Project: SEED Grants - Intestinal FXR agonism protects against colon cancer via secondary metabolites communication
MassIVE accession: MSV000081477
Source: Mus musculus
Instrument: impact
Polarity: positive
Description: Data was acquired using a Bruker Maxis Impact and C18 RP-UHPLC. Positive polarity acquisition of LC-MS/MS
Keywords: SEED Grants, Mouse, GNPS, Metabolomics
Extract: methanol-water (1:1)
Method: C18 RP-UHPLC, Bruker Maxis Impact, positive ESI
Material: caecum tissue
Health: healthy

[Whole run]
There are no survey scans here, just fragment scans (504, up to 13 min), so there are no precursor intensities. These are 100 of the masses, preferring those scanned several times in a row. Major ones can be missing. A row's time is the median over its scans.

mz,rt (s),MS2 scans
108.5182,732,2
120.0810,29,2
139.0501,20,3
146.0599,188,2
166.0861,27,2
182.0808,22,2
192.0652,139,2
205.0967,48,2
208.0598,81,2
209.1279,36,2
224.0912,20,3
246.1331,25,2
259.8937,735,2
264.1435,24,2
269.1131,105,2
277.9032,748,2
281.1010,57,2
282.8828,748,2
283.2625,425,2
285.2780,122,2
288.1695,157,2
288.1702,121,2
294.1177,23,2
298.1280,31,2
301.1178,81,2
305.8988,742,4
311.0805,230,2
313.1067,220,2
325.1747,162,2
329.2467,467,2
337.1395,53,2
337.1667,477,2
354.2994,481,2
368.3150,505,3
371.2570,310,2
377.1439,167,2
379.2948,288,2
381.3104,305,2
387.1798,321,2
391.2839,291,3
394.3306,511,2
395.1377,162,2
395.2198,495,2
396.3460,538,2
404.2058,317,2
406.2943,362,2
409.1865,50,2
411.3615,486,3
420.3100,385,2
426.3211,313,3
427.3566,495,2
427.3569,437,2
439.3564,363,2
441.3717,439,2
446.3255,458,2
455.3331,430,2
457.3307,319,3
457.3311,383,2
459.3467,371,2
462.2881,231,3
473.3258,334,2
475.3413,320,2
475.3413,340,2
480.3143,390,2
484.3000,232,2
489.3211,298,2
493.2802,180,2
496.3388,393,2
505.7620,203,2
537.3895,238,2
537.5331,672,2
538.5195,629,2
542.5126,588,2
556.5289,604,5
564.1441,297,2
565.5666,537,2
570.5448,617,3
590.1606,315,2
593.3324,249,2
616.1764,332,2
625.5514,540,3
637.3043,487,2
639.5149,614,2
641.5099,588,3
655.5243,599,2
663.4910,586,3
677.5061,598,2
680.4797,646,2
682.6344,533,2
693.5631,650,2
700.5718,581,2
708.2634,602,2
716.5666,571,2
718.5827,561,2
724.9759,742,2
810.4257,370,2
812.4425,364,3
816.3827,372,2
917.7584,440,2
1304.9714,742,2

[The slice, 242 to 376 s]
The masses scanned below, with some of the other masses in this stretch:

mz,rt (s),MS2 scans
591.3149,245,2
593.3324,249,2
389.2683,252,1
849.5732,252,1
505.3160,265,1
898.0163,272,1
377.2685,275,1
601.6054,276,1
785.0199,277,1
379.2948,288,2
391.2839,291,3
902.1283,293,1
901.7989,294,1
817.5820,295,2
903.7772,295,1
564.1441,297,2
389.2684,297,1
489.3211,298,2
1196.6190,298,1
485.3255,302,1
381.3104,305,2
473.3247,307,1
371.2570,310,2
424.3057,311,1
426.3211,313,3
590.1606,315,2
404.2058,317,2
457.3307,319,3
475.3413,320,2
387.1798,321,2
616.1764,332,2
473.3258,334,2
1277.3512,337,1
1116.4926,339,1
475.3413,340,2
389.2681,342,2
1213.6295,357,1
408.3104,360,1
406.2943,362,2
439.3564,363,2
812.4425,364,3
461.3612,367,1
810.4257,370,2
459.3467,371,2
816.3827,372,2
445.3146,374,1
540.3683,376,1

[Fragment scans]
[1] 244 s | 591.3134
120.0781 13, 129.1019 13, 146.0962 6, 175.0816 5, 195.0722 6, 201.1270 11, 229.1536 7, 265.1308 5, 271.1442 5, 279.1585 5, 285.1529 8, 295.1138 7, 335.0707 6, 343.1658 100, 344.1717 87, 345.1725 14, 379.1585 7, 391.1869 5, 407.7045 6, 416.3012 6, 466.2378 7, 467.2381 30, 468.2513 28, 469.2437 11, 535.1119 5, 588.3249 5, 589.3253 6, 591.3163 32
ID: Small ions: 146.0962 C10H12N+, 129.1019 C6H13N2O+.

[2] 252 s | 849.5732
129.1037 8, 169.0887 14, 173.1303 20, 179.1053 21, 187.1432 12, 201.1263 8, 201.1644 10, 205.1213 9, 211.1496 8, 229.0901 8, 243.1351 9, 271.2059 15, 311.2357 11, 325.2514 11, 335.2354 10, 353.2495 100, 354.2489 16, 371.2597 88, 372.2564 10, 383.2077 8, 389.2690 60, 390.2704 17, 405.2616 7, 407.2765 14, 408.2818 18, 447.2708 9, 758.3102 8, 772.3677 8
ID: Ion formula C48H81O12+; adduct and structure open. A better scan would help confirm this.

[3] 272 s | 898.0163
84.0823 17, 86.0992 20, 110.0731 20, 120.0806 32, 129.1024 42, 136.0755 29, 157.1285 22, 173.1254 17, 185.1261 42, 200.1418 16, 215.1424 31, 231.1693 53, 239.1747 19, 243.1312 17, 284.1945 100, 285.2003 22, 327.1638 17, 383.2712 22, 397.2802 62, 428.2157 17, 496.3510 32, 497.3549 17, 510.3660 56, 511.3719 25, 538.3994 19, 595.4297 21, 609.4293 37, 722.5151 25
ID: Small ions: 136.0755 C8H10NO+, 129.1024 C6H13N2O+, 120.0806 C8H10N+. Possible markers: 136.0755 (tyrosine immonium), 120.0806 (phenylalanine immonium).

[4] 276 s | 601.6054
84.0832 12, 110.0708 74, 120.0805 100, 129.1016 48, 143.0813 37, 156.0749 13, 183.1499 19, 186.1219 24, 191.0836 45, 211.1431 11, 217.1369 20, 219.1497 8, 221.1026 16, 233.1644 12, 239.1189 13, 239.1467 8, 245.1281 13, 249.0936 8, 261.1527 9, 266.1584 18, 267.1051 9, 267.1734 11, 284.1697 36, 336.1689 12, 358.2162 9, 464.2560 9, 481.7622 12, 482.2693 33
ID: Small ions: 143.0813 C6H11N2O2+, 120.0805 C8H10N+, 110.0708 C5H8N3+. Possible markers: 120.0805 (phenylalanine immonium), 110.0708 (histidine immonium).

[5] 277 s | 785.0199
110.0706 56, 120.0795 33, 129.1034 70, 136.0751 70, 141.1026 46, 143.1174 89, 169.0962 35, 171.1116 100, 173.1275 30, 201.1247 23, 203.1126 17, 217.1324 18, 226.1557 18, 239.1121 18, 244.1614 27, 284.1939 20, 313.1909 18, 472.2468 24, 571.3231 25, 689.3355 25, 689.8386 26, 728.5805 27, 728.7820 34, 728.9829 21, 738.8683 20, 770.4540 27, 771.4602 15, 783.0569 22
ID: Small ions: 143.1174 C7H15N2O+, 141.1026 C7H13N2O+, 136.0751 C8H10NO+, 110.0706 C5H8N3+. Possible markers: 136.0751 (tyrosine immonium), 110.0706 (histidine immonium).

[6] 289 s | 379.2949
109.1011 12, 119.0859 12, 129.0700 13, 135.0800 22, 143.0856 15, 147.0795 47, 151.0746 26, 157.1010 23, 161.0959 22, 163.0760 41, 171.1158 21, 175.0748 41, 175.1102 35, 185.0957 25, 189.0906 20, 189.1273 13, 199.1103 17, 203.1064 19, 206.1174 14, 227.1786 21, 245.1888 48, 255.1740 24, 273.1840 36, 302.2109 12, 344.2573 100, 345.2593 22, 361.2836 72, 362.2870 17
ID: Fragments: 361.2836 C22H37N2O2+, 344.2573 C22H34NO2+, 245.1888 C17H25O+. Tentative composition C22H39N2O3+. Confidence 0.54.

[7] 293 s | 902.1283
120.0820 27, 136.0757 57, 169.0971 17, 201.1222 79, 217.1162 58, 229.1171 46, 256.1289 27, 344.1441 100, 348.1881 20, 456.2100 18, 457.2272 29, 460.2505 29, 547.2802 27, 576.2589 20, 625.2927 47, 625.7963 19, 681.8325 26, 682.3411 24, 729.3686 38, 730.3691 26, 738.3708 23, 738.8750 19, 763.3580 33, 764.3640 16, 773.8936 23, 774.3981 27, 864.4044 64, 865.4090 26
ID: Small ions: 169.0971 C8H13N2O2+, 136.0757 C8H10NO+. Possible markers: 136.0757 (tyrosine immonium).

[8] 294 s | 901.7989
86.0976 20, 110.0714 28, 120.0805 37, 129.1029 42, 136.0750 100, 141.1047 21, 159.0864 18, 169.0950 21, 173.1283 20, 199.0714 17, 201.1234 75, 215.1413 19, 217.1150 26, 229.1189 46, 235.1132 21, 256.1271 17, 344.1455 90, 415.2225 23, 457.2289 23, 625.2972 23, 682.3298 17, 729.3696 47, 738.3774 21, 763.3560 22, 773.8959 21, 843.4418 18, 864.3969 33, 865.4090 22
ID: Small ions: 173.1283 C8H17N2O2+, 120.0805 C8H10N+, 110.0714 C5H8N3+. Possible markers: 120.0805 (phenylalanine immonium), 110.0714 (histidine immonium).

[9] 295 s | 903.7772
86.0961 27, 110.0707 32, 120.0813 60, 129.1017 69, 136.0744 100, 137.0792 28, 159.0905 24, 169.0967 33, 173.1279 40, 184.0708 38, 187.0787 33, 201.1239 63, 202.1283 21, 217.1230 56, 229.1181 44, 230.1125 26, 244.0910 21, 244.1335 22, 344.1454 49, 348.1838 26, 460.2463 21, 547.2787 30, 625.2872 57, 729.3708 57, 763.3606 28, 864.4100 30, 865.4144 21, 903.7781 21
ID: Small ions: 173.1279 C8H17N2O2+, 169.0967 C8H13N2O2+, 129.1017 C6H13N2O+, 110.0707 C5H8N3+, 86.0961 C5H12N+. Possible markers: 110.0707 (histidine immonium).

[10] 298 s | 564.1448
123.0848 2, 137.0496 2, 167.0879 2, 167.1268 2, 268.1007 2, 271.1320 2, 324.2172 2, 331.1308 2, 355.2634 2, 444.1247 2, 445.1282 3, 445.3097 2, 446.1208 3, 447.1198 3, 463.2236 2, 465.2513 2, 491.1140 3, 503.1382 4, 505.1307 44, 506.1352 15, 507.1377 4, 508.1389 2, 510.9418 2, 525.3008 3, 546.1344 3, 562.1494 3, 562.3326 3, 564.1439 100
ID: Assigned ions: 491.1140 C23H19N6O5S+, 446.1208 C21H16N7O5+. Precursor ion composition C26H23FN7O5S+; no structure assigned.

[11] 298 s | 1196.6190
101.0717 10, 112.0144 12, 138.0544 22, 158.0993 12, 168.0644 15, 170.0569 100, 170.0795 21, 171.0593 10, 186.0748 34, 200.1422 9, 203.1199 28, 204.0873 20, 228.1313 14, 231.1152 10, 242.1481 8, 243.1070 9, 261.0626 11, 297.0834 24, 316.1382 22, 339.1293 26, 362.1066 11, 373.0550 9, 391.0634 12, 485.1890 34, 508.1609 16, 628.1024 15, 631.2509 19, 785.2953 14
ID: Small ions: 138.0544 C7H8NO2+.

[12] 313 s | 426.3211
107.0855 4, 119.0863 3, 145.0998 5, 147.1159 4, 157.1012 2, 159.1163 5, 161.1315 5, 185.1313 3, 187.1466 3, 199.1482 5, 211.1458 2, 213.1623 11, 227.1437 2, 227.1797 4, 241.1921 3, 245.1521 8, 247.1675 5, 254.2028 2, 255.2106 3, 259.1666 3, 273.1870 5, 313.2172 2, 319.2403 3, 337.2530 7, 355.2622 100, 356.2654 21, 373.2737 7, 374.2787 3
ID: Peaks explained: 373.2737 C24H37O3+, 355.2622 C24H35O2+, 337.2530 C24H33O+, 199.1482 C15H19+, 161.1315 C12H17+, 159.1163 C12H15+. cholic acid, CC(CCC(=O)O)C1CCC2C3C(O)CC4CC(O)CCC4(C)C3CC(O)C12C or a close isomer (C24H40O5, [M+NH4]+). Confidence 0.97. Class: Steroids and steroid derivatives.
Ranked candidates for C24H40O5 [M+NH4]+:
cholic acid, CC(CCC(=O)O)C1CCC2C3C(O)CC4CC(O)CCC4(C)C3CC(O)C12C 45%
Muricholic acid, CC(CCC(=O)O)C1CCC2C3C(O)C(O)C4CC(O)CCC4(C)C3CCC12C 10%
CC(CCC(=O)O)C1C(O)CC2C3C(O)CC4CCCCC4(C)C3CC(O)C21C 7%
CC(CCC(=O)O)C1CC(O)C2C3CCC4CC(O)CCC4(C)C3C(O)CC12C 5%
1,3,12-Trihydroxycholan-24-oic acid, CC(CCC(=O)O)C1CCC2C3CCC4CC(O)CC(O)C4(C)C3CC(O)C12C 4%
none of these 29%

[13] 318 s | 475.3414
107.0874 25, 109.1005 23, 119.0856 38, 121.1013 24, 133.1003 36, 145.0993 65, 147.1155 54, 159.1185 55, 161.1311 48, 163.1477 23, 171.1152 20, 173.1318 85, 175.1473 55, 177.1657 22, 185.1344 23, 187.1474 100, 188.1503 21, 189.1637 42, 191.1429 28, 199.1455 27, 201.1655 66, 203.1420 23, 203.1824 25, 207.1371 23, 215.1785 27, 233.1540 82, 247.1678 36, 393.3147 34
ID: Peaks explained: 187.1474 C14H19+, 173.1318 C13H17+. Likely formula C29H46O5 ([M+H]+, ion C29H47O5+). Confidence 0.91. Class: Prenol lipids.

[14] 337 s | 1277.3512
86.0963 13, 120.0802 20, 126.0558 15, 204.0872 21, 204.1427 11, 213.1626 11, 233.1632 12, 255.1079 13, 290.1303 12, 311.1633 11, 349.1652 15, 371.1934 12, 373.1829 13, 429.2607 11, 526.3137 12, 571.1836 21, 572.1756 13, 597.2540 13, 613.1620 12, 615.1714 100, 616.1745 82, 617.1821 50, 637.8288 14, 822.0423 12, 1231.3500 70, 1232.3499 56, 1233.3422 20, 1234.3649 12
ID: Small ions: 120.0802 C8H10N+, 86.0963 C5H12N+. Possible markers: 120.0802 (phenylalanine immonium).

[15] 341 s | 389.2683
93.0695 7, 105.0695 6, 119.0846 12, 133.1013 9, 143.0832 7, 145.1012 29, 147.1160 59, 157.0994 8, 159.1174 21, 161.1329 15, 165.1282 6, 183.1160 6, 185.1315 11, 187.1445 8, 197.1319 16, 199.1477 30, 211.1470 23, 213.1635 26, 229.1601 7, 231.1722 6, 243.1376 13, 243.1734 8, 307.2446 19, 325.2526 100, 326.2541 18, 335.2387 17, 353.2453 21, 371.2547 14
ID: Assigned ions: 325.2526 C23H33O+, 213.1635 C16H21+, 211.1470 C16H19+, 199.1477 C15H19+, 147.1160 C11H15+, 145.1012 C11H13+. Ion formula C24H37O4+; adduct and structure open. Confidence 1.00. Class: Steroids and steroid derivatives.

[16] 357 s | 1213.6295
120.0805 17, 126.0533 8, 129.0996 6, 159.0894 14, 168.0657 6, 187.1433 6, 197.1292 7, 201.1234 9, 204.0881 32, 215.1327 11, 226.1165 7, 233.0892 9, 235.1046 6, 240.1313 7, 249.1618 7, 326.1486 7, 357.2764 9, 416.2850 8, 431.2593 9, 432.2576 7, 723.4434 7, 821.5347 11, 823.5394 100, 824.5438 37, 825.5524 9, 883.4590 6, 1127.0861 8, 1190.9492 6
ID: Small ions: 168.0657 C8H10NO3+, 120.0805 C8H10N+. Possible markers: 120.0805 (phenylalanine immonium).

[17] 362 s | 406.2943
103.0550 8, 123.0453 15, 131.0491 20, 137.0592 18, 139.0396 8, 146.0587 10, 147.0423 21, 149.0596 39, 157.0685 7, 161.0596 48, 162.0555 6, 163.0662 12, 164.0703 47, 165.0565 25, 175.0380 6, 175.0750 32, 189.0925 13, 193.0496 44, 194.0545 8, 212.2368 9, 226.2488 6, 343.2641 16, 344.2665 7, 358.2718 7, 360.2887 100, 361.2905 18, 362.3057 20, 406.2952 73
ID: Assigned product ions: 360.2887 C23H38NO2+, 161.0596 C10H9O2+. Likely formula C24H39NO4 ([M+H]+, ion C24H40NO4+). Confidence 0.84.

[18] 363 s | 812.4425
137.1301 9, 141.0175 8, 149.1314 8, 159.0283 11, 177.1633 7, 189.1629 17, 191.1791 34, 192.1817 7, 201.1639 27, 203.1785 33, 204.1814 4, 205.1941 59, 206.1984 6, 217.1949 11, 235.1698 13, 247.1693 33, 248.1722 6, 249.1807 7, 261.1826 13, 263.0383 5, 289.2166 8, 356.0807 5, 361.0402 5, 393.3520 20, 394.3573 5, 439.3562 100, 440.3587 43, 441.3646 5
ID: Fragment formulas: 439.3562 C30H47O2+, 247.1693 C16H23O2+, 205.1941 C15H25+, 203.1785 C15H23+, 201.1639 C15H21+, 191.1791 C14H23+. Likely formula C41H62O15 ([M+NH4]+, ion C41H66NO15+). Confidence 0.93. Class: Prenol lipids.
Ranked candidates for C41H62O15 [M+NH4]+:
Betavulgaroside IV, CC1(C)CCC2(C(=O)O)CCC3(C)C(=CCC4C5(C)CCC(OC6OC(C(=O)O)C(O)C(OC(OCC(=O)O)C(O)C(=O)O)C6O)C(C)(C)C5CCC43C)C2C1 43%
CC1C(OC2OC(C(=O)O)C(O)C(O)C2OC2OC(C(=O)O)C(O)C(O)C2O)CCC2(C)C1CCC1(C)C2CC=C2C3CC(C)(C(=O)O)CCC3(C)CCC21C 7%
none of these 50%

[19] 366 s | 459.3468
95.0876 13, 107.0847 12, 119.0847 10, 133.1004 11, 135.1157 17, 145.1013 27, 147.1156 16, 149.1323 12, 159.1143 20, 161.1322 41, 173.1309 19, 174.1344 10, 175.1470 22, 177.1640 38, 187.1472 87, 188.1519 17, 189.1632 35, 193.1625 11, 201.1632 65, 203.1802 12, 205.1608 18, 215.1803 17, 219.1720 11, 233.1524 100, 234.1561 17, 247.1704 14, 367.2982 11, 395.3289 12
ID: Fragment formulas: 233.1524 C15H21O2+, 201.1632 C15H21+, 189.1632 C14H21+, 187.1472 C14H19+, 177.1640 C13H21+, 161.1322 C12H17+. Likely formula C29H46O4 ([M+H]+, ion C29H47O4+). Confidence 0.96. Class: Prenol lipids.

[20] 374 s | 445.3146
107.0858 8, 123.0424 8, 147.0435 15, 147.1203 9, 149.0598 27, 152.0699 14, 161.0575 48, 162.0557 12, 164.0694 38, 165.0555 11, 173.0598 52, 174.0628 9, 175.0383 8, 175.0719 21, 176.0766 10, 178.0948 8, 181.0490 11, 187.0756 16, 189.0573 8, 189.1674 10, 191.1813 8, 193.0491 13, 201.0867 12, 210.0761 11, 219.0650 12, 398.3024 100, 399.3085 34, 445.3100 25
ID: Small ions: 107.0858 C8H11+.

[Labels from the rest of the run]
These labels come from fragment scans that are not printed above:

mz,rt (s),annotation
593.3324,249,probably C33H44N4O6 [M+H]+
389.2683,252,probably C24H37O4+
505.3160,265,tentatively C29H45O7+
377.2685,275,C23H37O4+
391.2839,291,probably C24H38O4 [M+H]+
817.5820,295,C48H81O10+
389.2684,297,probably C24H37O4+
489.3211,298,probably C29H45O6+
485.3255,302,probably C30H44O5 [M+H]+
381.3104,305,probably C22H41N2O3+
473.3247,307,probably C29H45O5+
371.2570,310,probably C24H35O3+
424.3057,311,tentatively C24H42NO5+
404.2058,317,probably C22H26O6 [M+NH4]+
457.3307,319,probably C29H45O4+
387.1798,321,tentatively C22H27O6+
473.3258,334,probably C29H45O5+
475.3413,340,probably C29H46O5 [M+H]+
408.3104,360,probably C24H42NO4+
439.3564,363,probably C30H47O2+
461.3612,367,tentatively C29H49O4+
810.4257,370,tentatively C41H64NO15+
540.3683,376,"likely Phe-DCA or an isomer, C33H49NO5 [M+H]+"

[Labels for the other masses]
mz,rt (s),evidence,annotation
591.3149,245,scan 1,unassigned
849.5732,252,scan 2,probably C48H81O12+
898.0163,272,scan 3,unassigned
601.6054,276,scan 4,unassigned
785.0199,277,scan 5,unassigned
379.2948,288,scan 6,tentatively C22H39N2O3+
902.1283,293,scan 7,unassigned
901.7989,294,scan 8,unassigned
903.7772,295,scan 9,unassigned
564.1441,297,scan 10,C26H23FN7O5S+
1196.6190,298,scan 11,unassigned
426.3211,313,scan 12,"cholic acid or an isomer, C24H40O5 [M+NH4]+"
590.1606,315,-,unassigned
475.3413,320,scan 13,probably C29H46O5 [M+H]+
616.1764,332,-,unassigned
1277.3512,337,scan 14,unassigned
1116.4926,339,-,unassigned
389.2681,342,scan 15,C24H37O4+
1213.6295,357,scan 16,unassigned
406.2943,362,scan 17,probably C24H39NO4 [M+H]+
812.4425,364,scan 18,probably C41H62O15 [M+NH4]+
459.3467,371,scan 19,probably C29H46O4 [M+H]+
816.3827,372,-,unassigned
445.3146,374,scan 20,unassigned